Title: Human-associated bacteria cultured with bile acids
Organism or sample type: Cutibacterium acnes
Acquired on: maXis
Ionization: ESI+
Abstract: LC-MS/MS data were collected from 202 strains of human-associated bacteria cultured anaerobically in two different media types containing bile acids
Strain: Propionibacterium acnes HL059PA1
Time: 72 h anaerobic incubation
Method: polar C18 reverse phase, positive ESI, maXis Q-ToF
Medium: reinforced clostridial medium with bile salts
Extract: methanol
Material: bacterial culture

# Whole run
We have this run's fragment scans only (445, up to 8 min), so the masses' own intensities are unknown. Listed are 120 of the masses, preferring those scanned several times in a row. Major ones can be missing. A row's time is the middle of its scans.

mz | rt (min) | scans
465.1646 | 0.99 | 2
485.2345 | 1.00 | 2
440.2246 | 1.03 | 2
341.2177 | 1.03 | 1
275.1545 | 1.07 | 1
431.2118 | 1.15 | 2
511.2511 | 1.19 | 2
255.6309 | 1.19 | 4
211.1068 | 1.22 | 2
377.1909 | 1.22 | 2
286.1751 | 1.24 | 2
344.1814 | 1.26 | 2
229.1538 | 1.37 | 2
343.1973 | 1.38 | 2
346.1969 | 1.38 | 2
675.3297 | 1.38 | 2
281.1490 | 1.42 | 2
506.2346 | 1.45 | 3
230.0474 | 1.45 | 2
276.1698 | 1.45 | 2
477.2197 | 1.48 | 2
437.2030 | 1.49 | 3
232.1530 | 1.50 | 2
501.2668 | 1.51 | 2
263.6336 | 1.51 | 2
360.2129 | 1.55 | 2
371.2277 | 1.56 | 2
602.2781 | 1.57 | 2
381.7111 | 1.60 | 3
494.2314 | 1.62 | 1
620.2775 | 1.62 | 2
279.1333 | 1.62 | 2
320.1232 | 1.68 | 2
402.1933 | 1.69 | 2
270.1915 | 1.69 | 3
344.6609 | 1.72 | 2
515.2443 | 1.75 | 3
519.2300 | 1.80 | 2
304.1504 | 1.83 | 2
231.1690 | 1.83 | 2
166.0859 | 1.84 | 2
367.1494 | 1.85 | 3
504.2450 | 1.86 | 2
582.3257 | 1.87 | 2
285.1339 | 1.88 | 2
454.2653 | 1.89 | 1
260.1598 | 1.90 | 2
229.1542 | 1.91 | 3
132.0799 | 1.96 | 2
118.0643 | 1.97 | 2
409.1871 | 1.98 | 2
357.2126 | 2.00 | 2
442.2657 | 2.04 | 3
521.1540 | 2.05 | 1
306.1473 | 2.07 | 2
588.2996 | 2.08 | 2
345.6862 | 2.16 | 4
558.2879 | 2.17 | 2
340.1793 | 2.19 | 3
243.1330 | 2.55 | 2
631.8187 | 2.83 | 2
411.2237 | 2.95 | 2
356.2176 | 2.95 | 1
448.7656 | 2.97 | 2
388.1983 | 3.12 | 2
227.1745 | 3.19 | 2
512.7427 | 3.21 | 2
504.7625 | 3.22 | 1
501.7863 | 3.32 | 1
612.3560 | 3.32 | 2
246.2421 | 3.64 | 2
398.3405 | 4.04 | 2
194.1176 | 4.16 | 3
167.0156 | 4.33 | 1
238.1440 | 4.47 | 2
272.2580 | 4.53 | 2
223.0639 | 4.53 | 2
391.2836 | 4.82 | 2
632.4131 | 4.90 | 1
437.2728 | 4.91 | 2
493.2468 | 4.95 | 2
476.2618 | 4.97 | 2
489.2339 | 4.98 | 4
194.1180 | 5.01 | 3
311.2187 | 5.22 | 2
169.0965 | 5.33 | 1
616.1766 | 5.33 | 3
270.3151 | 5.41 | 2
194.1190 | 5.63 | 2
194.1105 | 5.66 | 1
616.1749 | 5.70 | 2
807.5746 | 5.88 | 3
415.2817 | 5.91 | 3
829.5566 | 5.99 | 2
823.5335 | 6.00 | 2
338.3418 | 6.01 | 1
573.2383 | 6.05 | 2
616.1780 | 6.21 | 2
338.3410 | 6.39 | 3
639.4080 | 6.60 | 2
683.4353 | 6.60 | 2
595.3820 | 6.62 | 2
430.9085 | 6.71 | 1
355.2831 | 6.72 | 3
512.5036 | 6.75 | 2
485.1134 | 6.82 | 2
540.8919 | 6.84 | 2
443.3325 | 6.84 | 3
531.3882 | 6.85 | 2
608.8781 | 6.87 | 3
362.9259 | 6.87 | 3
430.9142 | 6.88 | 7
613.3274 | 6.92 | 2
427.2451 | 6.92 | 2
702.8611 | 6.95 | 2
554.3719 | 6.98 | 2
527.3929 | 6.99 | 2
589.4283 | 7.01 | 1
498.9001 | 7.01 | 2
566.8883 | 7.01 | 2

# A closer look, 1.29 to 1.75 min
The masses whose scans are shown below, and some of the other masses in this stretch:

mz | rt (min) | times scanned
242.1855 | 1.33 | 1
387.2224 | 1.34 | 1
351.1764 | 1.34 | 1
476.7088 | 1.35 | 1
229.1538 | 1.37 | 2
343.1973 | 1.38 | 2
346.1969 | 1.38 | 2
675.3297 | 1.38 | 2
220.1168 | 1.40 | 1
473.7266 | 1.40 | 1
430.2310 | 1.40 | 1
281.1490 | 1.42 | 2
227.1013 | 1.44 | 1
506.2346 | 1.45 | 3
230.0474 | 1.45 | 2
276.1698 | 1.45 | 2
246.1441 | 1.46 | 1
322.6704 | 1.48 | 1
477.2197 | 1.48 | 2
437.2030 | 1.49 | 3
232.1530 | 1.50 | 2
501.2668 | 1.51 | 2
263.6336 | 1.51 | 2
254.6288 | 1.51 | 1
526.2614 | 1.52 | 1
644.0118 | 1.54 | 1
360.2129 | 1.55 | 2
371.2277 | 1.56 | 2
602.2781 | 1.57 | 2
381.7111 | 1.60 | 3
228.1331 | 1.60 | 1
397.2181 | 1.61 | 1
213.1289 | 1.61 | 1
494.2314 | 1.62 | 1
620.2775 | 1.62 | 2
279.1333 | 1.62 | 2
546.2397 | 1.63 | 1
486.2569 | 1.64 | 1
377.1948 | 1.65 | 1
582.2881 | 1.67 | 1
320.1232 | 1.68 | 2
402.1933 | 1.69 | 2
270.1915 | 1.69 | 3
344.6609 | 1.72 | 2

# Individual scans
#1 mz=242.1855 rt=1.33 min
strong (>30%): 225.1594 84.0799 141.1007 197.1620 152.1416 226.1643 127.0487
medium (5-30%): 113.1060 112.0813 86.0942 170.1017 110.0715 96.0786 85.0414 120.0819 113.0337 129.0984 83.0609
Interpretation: Ion formula C12H24N3O2+; adduct and structure open. A better scan would help confirm this.

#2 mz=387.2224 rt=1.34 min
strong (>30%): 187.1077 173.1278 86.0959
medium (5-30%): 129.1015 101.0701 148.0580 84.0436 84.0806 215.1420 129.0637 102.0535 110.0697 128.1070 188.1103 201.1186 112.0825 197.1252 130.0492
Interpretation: Ion formula probably C17H31N4O6+. Confidence 0.67.
Assigned peaks:
  215.1420 C15H19O+
  197.1252 C5H17N4O4+
  187.1077 C8H15N2O3+
  173.1278 C8H17N2O2+
  130.0492 C5H8NO3+
  129.1015 C6H13N2O+
  128.1070 C7H14NO+
  101.0701 C4H9N2O+
  86.0959 C5H12N+
  84.0806 C5H10N+
  84.0436 C4H6NO+

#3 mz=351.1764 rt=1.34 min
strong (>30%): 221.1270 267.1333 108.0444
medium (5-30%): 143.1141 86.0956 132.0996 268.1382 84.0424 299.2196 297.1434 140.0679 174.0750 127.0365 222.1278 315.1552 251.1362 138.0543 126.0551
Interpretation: Ion C14H27N2O8+, likely [M+H]+ of C14H26N2O8; structure open. Confidence 0.93. Likely class: Carboxylic acids and derivatives.
Assigned peaks:
  315.1552 C14H23N2O6+ (loss of 2 H2O)
  297.1434 C14H21N2O5+ (loss of 3 H2O)
  267.1333 C13H19N2O4+
  138.0543 C7H8NO2+
  126.0551 C6H8NO2+
  108.0444 C6H6NO+
  86.0956 C5H12N+
Possible structures for C14H26N2O8 [M+H]+ (probability):
  CC(C)CC(NC(=O)CNCC(=O)C(O)C(O)C(O)CO)C(=O)O (in silico) (8%)
  CCC(C)C(NC(=O)CNCC(=O)C(O)C(O)C(O)CO)C(=O)O (in silico) (6%)
  not listed (86%)

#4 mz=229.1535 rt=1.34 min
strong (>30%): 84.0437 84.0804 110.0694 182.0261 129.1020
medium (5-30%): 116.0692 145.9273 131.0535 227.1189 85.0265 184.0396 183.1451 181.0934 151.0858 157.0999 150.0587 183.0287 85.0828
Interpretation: Ion formula C11H21N2O3+; adduct and structure open. A better scan would help confirm this.

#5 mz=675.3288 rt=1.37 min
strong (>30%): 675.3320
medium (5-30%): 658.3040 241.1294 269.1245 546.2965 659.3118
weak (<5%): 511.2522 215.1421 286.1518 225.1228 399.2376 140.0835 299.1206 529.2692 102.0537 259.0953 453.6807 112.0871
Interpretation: Ion C27H47N8O12+, likely [M+H]+ of C27H46N8O12; structure open. A better scan would help confirm this. Confidence 0.74.
Assigned peaks:
  675.3320 precursor
  659.3118 C27H45N7O12+•
  658.3040 C27H44N7O12+ (loss of NH3)
  529.2692 C20H41N4O12+
  286.1518 C11H20N5O4+
  225.1228 C11H17N2O3+
  215.1421 C15H19O+
  112.0871 C5H10N3+
Possible structures for C27H46N8O12 [M+H]+ (probability):
  CC(C)CC(NC(=O)C(CCC(=O)O)NC(=O)C(N)CCCN=C(N)N)C(=O)NC(CCC(=O)O)C(=O)NC(CCC(=O)O)C(=O)O (12%)
  CCC(C)C(NC(=O)C(CCC(=O)O)NC(=O)C(N)CCCNC(=N)N)C(=O)NC(CCC(=O)O)C(=O)NC(CCC(=O)O)C(=O)O (in silico) (3%)
  not listed (85%)

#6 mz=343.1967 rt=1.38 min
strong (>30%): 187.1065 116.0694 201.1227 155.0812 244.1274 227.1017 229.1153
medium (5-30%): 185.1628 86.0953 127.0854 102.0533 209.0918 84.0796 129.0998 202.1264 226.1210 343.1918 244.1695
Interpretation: Ion C15H27N4O5+, likely [M+H]+ of C15H26N4O5; structure open. Confidence 0.95. Likely class: Polypeptides.
Assigned peaks:
  227.1017 C10H15N2O4+
  209.0918 C10H13N2O3+
  201.1227 C9H17N2O3+
  155.0812 C7H11N2O2+
Possible structures for C15H26N4O5 [M+H]+ (probability):
  CC(NC(=O)C1CCCN1C(=O)CNC(=O)C(N)C(C)C)C(=O)O (in silico) (12%)
  not listed (88%)

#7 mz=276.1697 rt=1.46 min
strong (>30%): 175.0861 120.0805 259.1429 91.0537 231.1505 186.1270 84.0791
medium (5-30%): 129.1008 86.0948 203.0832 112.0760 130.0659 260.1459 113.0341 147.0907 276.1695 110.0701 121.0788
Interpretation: Ion formula C15H22N3O2+; adduct and structure open. Confidence 1.00. Likely class: Carboxylic acids and derivatives.
Assigned peaks:
  276.1695 precursor
  259.1429 C15H19N2O2+ (loss of NH3)
  231.1505 C14H19N2O+ (loss of CH3NO)
  186.1270 C13H16N+ (loss of C2H6N2O2)
  175.0861 C10H11N2O+
  147.0907 C9H11N2+
  130.0659 C9H8N+
  120.0805 C8H10N+
  113.0341 C4H5N2O2+
  112.0760 C6H10NO+
  91.0537 C7H7+
Possible structures for C15H21N3O2 [M+H]+ (probability):
  3-(4-aminobutyl)-6-benzylpiperazine-2,5-dione, NCCCCC1NC(=O)C(Cc2ccccc2)NC1=O (41%)
  not listed (59%)

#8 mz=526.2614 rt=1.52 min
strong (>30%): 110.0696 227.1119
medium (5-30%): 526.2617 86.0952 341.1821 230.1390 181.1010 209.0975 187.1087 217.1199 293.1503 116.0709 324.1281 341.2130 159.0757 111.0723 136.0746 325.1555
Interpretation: Ion C22H36N7O8+, likely [M+H]+ of C22H35N7O8; structure open. Confidence 0.84. Likely class: Polypeptides. A better scan would help confirm this.
Assigned peaks:
  526.2617 precursor
  341.2130 C11H29N6O6+
  341.1821 C15H25N4O5+
  325.1555 C19H21N2O3+
  293.1503 C15H21N2O4+
  227.1119 C8H19O7+
  217.1199 C10H13N6+
  187.1087 C8H15N2O3+
  181.1010 C14H13+
  159.0757 C6H11N2O3+
  116.0709 C5H10NO2+
Possible structures for C22H35N7O8 [M+H]+ (probability):
  CCC(C)C(NC(=O)CNC(=O)C(N)CCC(=O)O)C(=O)NC(Cc1cnc[nH]1)C(=O)NC(C)C(=O)O (in silico) (11%)
  CC(C)CC(NC(=O)CNC(=O)C(N)CCC(=O)O)C(=O)NC(Cc1cnc[nH]1)C(=O)NC(C)C(=O)O (6%)
  not listed (83%)

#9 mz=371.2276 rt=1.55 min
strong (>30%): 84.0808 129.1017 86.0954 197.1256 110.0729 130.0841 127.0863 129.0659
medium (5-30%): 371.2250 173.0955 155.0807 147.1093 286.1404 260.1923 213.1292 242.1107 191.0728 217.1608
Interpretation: Ion formula C17H31N4O5+; adduct and structure open. A better scan would help confirm this. Confidence 0.96.
Assigned peaks:
  371.2250 precursor
  286.1404 C12H20N3O5+ (loss of C5H11N)
  191.0728 C14H9N+•
  173.0955 C12H13O+
  155.0807 C7H11N2O2+
  129.1017 C6H13N2O+
  129.0659 C5H9N2O2+
  127.0863 C6H11N2O+
  86.0954 C5H12N+
  84.0808 C5H10N+

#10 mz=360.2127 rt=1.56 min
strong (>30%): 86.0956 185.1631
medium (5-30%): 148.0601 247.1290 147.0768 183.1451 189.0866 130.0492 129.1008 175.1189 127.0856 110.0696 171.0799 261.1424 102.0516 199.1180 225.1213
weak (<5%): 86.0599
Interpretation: Tentatively Leu-Val-Glu, CC(C)CC(N)C(=O)NC(C(=O)NC(CCC(=O)O)C(=O)O)C(C)C or a related isomer (C16H29N3O6, [M+H]+). Confidence 0.52.
Assigned peaks:
  247.1290 C10H19N2O5+
  189.0866 C7H13N2O4+
  171.0799 C12H11O+
  148.0601 C5H10NO4+
  147.0768 C5H11N2O3+
  130.0492 C5H8NO3+
  127.0856 C6H11N2O+
  86.0956 C5H12N+
  86.0599 C4H8NO+
Possible structures for C16H29N3O6 [M+H]+ (probability):
  Leu-Val-Glu, CC(C)CC(N)C(=O)NC(C(=O)NC(CCC(=O)O)C(=O)O)C(C)C (28%)
  Ile-Val-Glu, CCC(C)C(N)C(=O)NC(C(=O)NC(CCC(=O)O)C(=O)O)C(C)C (13%)
  not listed (59%)

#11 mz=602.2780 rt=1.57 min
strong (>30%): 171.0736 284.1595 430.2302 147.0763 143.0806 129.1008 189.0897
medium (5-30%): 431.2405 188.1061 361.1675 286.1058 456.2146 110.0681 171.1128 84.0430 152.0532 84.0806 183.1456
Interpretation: Ion C24H40N7O11+, likely [M+H]+ of C24H39N7O11; structure open. Confidence 0.90. Likely class: Carboxylic acids and derivatives. A better scan would help confirm this.
Assigned peaks:
  284.1595 C13H22N3O4+
  189.0897 C10H11N3O+•
  188.1061 C12H14NO+
  171.1128 C8H15N2O2+
  147.0763 C5H11N2O3+
  143.0806 C6H11N2O2+
  84.0806 C5H10N+

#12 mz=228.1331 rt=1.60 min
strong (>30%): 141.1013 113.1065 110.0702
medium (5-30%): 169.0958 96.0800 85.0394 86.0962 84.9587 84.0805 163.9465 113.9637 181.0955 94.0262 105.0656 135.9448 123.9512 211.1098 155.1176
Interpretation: Ion C10H18N3O3+, likely [M+H]+ of C10H17N3O3; structure open. Confidence 0.87. Likely class: Carboxylic acids and derivatives. A better scan would help confirm this.
Assigned peaks:
  155.1176 C8H15N2O+ (loss of C2H3NO2)
  141.1013 C7H13N2O+ (loss of C3H5NO2)
  113.1065 C6H13N2+
  105.0656 C3H9N2O2+
  96.0800 C6H10N+
  86.0962 C5H12N+
  85.0394 C3H5N2O+
  84.0805 C5H10N+
Possible structures for C10H17N3O3 [M+H]+ (probability):
  CC(C)CC1NC(=O)C(CC(N)=O)NC1=O (11%)
  Cordycedipeptide A, CCC(C)C1NC(=O)C(CC(N)=O)NC1=O (11%)
  not listed (78%)

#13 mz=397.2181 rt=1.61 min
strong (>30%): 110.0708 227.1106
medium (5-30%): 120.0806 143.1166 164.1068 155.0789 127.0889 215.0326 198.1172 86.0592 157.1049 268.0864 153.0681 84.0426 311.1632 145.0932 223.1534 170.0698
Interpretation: Ion formula probably C17H29N6O5+. A better scan would help confirm this. Confidence 0.73.
Assigned peaks:
  311.1632 C16H19N6O+
  223.1534 C10H23O5+
  164.1068 C10H14NO+
  120.0806 C8H10N+
  110.0708 C5H8N3+
  86.0592 C4H8NO+

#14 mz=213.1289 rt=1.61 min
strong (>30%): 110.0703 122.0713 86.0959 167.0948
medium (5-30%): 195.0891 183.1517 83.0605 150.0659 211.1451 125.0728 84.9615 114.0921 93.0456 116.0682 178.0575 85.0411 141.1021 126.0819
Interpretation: Formula: undetermined. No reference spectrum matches.

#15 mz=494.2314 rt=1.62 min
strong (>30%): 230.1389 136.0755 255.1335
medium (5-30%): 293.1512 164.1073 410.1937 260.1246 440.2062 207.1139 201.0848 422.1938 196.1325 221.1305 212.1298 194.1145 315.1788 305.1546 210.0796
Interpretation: Ion formula probably C20H36N3O11+. A better scan would help confirm this. Confidence 0.61.
Assigned peaks:
  422.1938 C20H28N3O7+
  410.1937 C19H28N3O7+
  260.1246 C10H18N3O5+
  255.1335 C12H19N2O4+
  230.1389 C11H20NO4+
  212.1298 C14H16N2+•
  210.0796 C13H10N2O+•
  207.1139 C11H15N2O2+
  196.1325 C11H18NO2+
  164.1073 C10H14NO+
  136.0755 C8H10NO+

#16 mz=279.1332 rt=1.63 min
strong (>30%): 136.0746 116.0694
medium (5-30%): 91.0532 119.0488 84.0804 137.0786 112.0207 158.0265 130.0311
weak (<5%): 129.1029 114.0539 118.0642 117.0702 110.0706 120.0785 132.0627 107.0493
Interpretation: Ion formula probably C14H19N2O4+. A better scan would help confirm this.

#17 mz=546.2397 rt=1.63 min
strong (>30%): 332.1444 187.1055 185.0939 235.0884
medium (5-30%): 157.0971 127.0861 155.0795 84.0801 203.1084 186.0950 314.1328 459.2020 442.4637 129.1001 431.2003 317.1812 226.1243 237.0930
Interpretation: Ion formula probably C22H36N5O11+. A better scan would help confirm this. Confidence 0.75.
Assigned peaks:
  332.1444 C13H22N3O7+
  317.1812 C13H25N4O5+
  314.1328 C13H20N3O6+
  185.0939 C11H11N3+•
  157.0971 C7H13N2O2+
  155.0795 C5H9N5O+•
  127.0861 C6H11N2O+
  84.0801 C5H10N+

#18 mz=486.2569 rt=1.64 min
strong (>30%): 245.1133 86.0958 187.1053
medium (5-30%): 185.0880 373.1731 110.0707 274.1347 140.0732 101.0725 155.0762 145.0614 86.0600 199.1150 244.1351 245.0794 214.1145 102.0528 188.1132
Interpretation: Ion formula probably C21H36N5O8+. A better scan would help confirm this. Confidence 0.72.
Assigned peaks:
  274.1347 C6H20N5O7+
  245.1133 C10H17N2O5+
  188.1132 C6H14N5O2+
  145.0614 C5H9N2O3+
  110.0707 C5H8N3+
  86.0958 C5H12N+
  86.0600 C4H8NO+

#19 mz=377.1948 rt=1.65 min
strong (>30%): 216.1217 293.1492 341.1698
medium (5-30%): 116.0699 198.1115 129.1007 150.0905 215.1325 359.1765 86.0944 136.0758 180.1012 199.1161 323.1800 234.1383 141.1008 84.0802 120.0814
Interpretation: Ion C16H29N2O8+, likely [M+H]+ of C16H28N2O8; structure open. Confidence 0.92. Likely class: Carboxylic acids and derivatives.
Assigned peaks:
  341.1698 C16H25N2O6+ (loss of 2 H2O)
  323.1800 C13H27N2O7+ (loss of C3H2O)
  293.1492 C15H21N2O4+
  216.1217 C10H18NO4+
  198.1115 C10H16NO3+
  180.1012 C10H14NO2+
  150.0905 C9H12NO+
  136.0758 C8H10NO+
  120.0814 C8H10N+
  116.0699 C5H10NO2+
  84.0802 C5H10N+

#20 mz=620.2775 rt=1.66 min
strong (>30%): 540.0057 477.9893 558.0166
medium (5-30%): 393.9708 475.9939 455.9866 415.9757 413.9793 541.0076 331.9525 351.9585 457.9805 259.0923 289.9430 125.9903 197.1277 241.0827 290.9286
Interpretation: Ion formula C25H42N5O13+; adduct and structure open. A better scan would help confirm this. Some main peaks are unassigned, so the spectrum may be mixed.

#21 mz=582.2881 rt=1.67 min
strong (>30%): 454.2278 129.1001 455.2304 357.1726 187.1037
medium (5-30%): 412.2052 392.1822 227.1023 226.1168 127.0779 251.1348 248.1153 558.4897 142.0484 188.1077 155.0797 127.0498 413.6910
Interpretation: Ion formula probably C25H40N7O9+. A better scan would help confirm this. Confidence 0.58.
Assigned peaks:
  412.2052 C14H30N5O9+
  392.1822 C19H26N3O6+
  251.1348 C8H19N4O5+
  227.1023 C10H15N2O4+
  155.0797 C5H9N5O+•
  142.0484 C4H6N4O2+•
  127.0498 C5H7N2O2+

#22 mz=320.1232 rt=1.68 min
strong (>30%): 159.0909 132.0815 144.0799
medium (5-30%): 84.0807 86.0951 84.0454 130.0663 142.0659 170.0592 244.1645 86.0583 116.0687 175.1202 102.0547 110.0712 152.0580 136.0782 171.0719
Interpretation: Likely Tryptophyl-Aspartate, NC(Cc1c[nH]c2ccccc12)C(=O)NC(CC(=O)O)C(=O)O or a close isomer (C15H17N3O5, [M+H]+). Confidence 0.72. Likely class: Carboxylic acids and derivatives.
Assigned peaks:
  170.0592 C11H8NO+
  159.0909 C10H11N2+
  152.0580 C7H8N2O2+•
  144.0799 C10H10N+
  142.0659 C10H8N+
  132.0815 C9H10N+
  110.0712 C5H8N3+
  102.0547 C4H8NO2+
  84.0807 C5H10N+

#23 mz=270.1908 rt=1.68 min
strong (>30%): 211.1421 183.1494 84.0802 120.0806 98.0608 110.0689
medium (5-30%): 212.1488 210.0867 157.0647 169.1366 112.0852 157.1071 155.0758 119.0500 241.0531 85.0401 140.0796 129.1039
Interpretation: Ion formula probably C12H24N5O2+. A better scan would help confirm this. Confidence 0.70.
Assigned peaks:
  211.1421 C9H17N5O+•
  183.1494 C10H19N2O+ (loss of C2H5N3O)
  120.0806 C8H10N+
  119.0500 C8H7O+
  98.0608 C5H8NO+
  85.0401 C3H5N2O+
  84.0802 C5H10N+
Possible structures for C12H23N5O2 [M+H]+ (probability):
  cyclo(L-Leu-Arg), CC(C)CC1NC(=O)C(CCCNC(=N)N)NC1=O (25%)
  CCC(C)C1NC(=O)C(CCCNC(=N)N)NC1=O (in silico) (4%)
  not listed (71%)

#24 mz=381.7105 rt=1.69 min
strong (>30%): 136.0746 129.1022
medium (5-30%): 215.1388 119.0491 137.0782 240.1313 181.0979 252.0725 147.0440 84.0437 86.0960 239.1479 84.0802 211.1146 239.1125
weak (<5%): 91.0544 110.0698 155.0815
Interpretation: By mass alone: 86.0960 C5H12N+, 84.0802 C5H10N+, 84.0437 C4H6NO+. Formula: undetermined. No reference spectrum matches.

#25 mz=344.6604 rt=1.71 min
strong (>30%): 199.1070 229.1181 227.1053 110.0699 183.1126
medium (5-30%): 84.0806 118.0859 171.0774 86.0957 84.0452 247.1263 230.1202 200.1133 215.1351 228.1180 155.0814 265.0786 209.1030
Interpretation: By mass alone: 118.0859 C5H12NO2+, 86.0957 C5H12N+, 84.0806 C5H10N+, 84.0452 C4H6NO+. Formula: undetermined. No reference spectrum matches.

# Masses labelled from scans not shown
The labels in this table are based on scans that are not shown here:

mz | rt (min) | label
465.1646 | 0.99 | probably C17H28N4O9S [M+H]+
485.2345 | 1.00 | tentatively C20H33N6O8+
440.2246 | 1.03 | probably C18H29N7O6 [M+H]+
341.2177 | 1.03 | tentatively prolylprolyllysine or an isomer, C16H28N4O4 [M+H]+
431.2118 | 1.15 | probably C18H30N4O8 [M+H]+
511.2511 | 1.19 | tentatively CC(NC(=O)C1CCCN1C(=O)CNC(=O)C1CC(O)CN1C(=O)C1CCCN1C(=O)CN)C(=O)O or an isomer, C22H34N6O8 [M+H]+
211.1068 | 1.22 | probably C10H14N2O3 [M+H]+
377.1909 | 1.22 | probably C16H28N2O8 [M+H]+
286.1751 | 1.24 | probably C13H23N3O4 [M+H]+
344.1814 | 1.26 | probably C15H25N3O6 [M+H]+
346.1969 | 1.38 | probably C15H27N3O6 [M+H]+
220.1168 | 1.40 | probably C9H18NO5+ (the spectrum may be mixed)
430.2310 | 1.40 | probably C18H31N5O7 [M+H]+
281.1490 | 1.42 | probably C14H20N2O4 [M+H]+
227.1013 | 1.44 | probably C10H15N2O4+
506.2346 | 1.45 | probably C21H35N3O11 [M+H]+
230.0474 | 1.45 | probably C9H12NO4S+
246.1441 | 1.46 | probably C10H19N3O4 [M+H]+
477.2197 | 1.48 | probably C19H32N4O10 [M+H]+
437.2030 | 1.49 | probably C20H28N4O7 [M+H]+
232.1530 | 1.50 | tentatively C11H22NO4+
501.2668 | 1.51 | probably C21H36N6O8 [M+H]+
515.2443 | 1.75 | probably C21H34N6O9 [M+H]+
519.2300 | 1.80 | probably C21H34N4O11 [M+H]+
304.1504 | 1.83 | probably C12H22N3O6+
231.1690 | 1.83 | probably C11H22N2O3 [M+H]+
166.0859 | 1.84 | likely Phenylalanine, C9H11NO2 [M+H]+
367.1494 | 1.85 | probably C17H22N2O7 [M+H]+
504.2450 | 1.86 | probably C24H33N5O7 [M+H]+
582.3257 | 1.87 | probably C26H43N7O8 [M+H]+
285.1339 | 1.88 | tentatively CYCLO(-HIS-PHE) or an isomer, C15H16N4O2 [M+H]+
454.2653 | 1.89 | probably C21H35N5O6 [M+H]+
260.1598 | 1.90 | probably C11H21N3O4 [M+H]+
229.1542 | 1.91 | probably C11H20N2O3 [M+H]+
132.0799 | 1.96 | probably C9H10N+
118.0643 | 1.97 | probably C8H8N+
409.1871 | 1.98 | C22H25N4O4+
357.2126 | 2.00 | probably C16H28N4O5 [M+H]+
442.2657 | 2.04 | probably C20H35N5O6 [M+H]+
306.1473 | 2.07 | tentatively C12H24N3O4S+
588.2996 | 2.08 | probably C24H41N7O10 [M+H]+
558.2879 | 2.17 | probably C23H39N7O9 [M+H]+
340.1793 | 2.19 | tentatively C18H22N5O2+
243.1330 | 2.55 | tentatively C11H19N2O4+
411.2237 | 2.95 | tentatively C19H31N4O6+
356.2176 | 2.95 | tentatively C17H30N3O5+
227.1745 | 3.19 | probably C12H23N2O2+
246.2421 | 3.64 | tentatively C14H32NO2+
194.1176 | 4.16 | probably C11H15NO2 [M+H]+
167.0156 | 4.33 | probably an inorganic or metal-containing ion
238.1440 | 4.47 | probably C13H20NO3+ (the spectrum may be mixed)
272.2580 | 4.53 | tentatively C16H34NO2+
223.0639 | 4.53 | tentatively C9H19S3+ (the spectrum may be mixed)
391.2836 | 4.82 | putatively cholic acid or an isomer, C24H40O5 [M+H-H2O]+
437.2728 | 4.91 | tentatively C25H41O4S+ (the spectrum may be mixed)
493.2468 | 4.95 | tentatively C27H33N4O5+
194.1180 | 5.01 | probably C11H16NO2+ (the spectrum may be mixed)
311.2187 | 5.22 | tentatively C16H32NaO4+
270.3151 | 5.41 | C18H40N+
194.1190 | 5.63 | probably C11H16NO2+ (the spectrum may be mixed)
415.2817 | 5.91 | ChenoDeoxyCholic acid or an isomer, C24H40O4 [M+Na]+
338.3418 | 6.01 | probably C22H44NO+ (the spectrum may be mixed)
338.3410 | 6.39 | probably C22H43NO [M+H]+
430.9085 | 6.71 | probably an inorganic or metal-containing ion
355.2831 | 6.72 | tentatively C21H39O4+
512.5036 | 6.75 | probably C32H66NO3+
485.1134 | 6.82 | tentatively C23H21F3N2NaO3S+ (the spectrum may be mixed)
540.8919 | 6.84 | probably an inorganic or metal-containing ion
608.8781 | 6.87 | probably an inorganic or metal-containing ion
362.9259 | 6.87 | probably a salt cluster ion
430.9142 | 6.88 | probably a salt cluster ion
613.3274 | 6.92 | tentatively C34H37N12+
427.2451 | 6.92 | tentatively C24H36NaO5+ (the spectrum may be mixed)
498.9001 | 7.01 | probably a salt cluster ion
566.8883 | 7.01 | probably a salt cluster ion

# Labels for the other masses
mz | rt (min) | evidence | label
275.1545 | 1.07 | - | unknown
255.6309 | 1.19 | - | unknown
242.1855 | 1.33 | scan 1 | probably C12H24N3O2+
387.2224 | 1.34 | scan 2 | tentatively C17H31N4O6+
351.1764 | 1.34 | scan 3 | probably C14H26N2O8 [M+H]+
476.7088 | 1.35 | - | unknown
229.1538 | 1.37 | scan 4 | probably C11H21N2O3+
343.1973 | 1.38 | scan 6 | probably C15H26N4O5 [M+H]+
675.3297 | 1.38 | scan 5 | probably C27H46N8O12 [M+H]+
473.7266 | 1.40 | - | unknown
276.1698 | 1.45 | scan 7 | C15H22N3O2+
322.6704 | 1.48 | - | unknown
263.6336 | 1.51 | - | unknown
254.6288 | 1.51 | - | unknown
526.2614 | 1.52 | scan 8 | probably C22H35N7O8 [M+H]+
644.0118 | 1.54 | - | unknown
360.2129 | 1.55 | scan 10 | tentatively Leu-Val-Glu or an isomer, C16H29N3O6 [M+H]+
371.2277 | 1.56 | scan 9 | probably C17H31N4O5+
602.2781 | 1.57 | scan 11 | probably C24H39N7O11 [M+H]+
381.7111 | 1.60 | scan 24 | unknown
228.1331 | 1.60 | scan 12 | probably C10H17N3O3 [M+H]+
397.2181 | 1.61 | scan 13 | tentatively C17H29N6O5+
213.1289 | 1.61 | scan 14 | unknown
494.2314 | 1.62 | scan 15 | tentatively C20H36N3O11+
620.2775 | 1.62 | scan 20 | probably C25H42N5O13+ (the spectrum may be mixed)
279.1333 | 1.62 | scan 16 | tentatively C14H19N2O4+
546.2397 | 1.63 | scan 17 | tentatively C22H36N5O11+
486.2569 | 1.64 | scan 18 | tentatively C21H36N5O8+
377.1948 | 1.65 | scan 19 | probably C16H28N2O8 [M+H]+
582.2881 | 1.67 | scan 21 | tentatively C25H40N7O9+
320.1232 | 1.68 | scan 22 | likely Tryptophyl-Aspartate or an isomer, C15H17N3O5 [M+H]+
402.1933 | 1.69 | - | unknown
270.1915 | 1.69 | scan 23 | tentatively C12H24N5O2+
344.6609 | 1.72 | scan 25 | unknown
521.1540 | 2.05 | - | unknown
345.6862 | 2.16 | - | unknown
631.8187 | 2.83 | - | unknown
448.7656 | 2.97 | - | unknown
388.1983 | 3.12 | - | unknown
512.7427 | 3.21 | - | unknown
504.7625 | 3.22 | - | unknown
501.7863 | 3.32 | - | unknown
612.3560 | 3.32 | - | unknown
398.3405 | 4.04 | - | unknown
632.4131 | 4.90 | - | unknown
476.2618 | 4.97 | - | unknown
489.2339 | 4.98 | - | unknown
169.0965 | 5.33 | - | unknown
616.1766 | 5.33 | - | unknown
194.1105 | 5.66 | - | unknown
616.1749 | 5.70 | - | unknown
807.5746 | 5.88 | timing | probably [2M+Na]+ of the molecule that gives 415.2817 (ChenoDeoxyCholic acid or an isomer)
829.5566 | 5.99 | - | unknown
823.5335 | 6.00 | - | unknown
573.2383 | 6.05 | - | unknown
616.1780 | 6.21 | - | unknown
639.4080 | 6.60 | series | probably a PEG-type polymer or detergent, one of a series with steps of C2H4O
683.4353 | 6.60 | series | probably a PEG-type polymer or detergent, one of a series with steps of C2H4O
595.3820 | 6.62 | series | probably a PEG-type polymer or detergent, one of a series with steps of C2H4O
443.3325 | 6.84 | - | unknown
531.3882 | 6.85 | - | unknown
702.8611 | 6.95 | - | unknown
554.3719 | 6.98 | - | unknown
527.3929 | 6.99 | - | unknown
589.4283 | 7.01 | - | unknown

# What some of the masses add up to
- At 5.91 min, 2 masses probably come from one molecule, ChenoDeoxyCholic acid or an isomer (C24H40O4): 415.2817 [M+Na]+ and 807.5746 [2M+Na]+.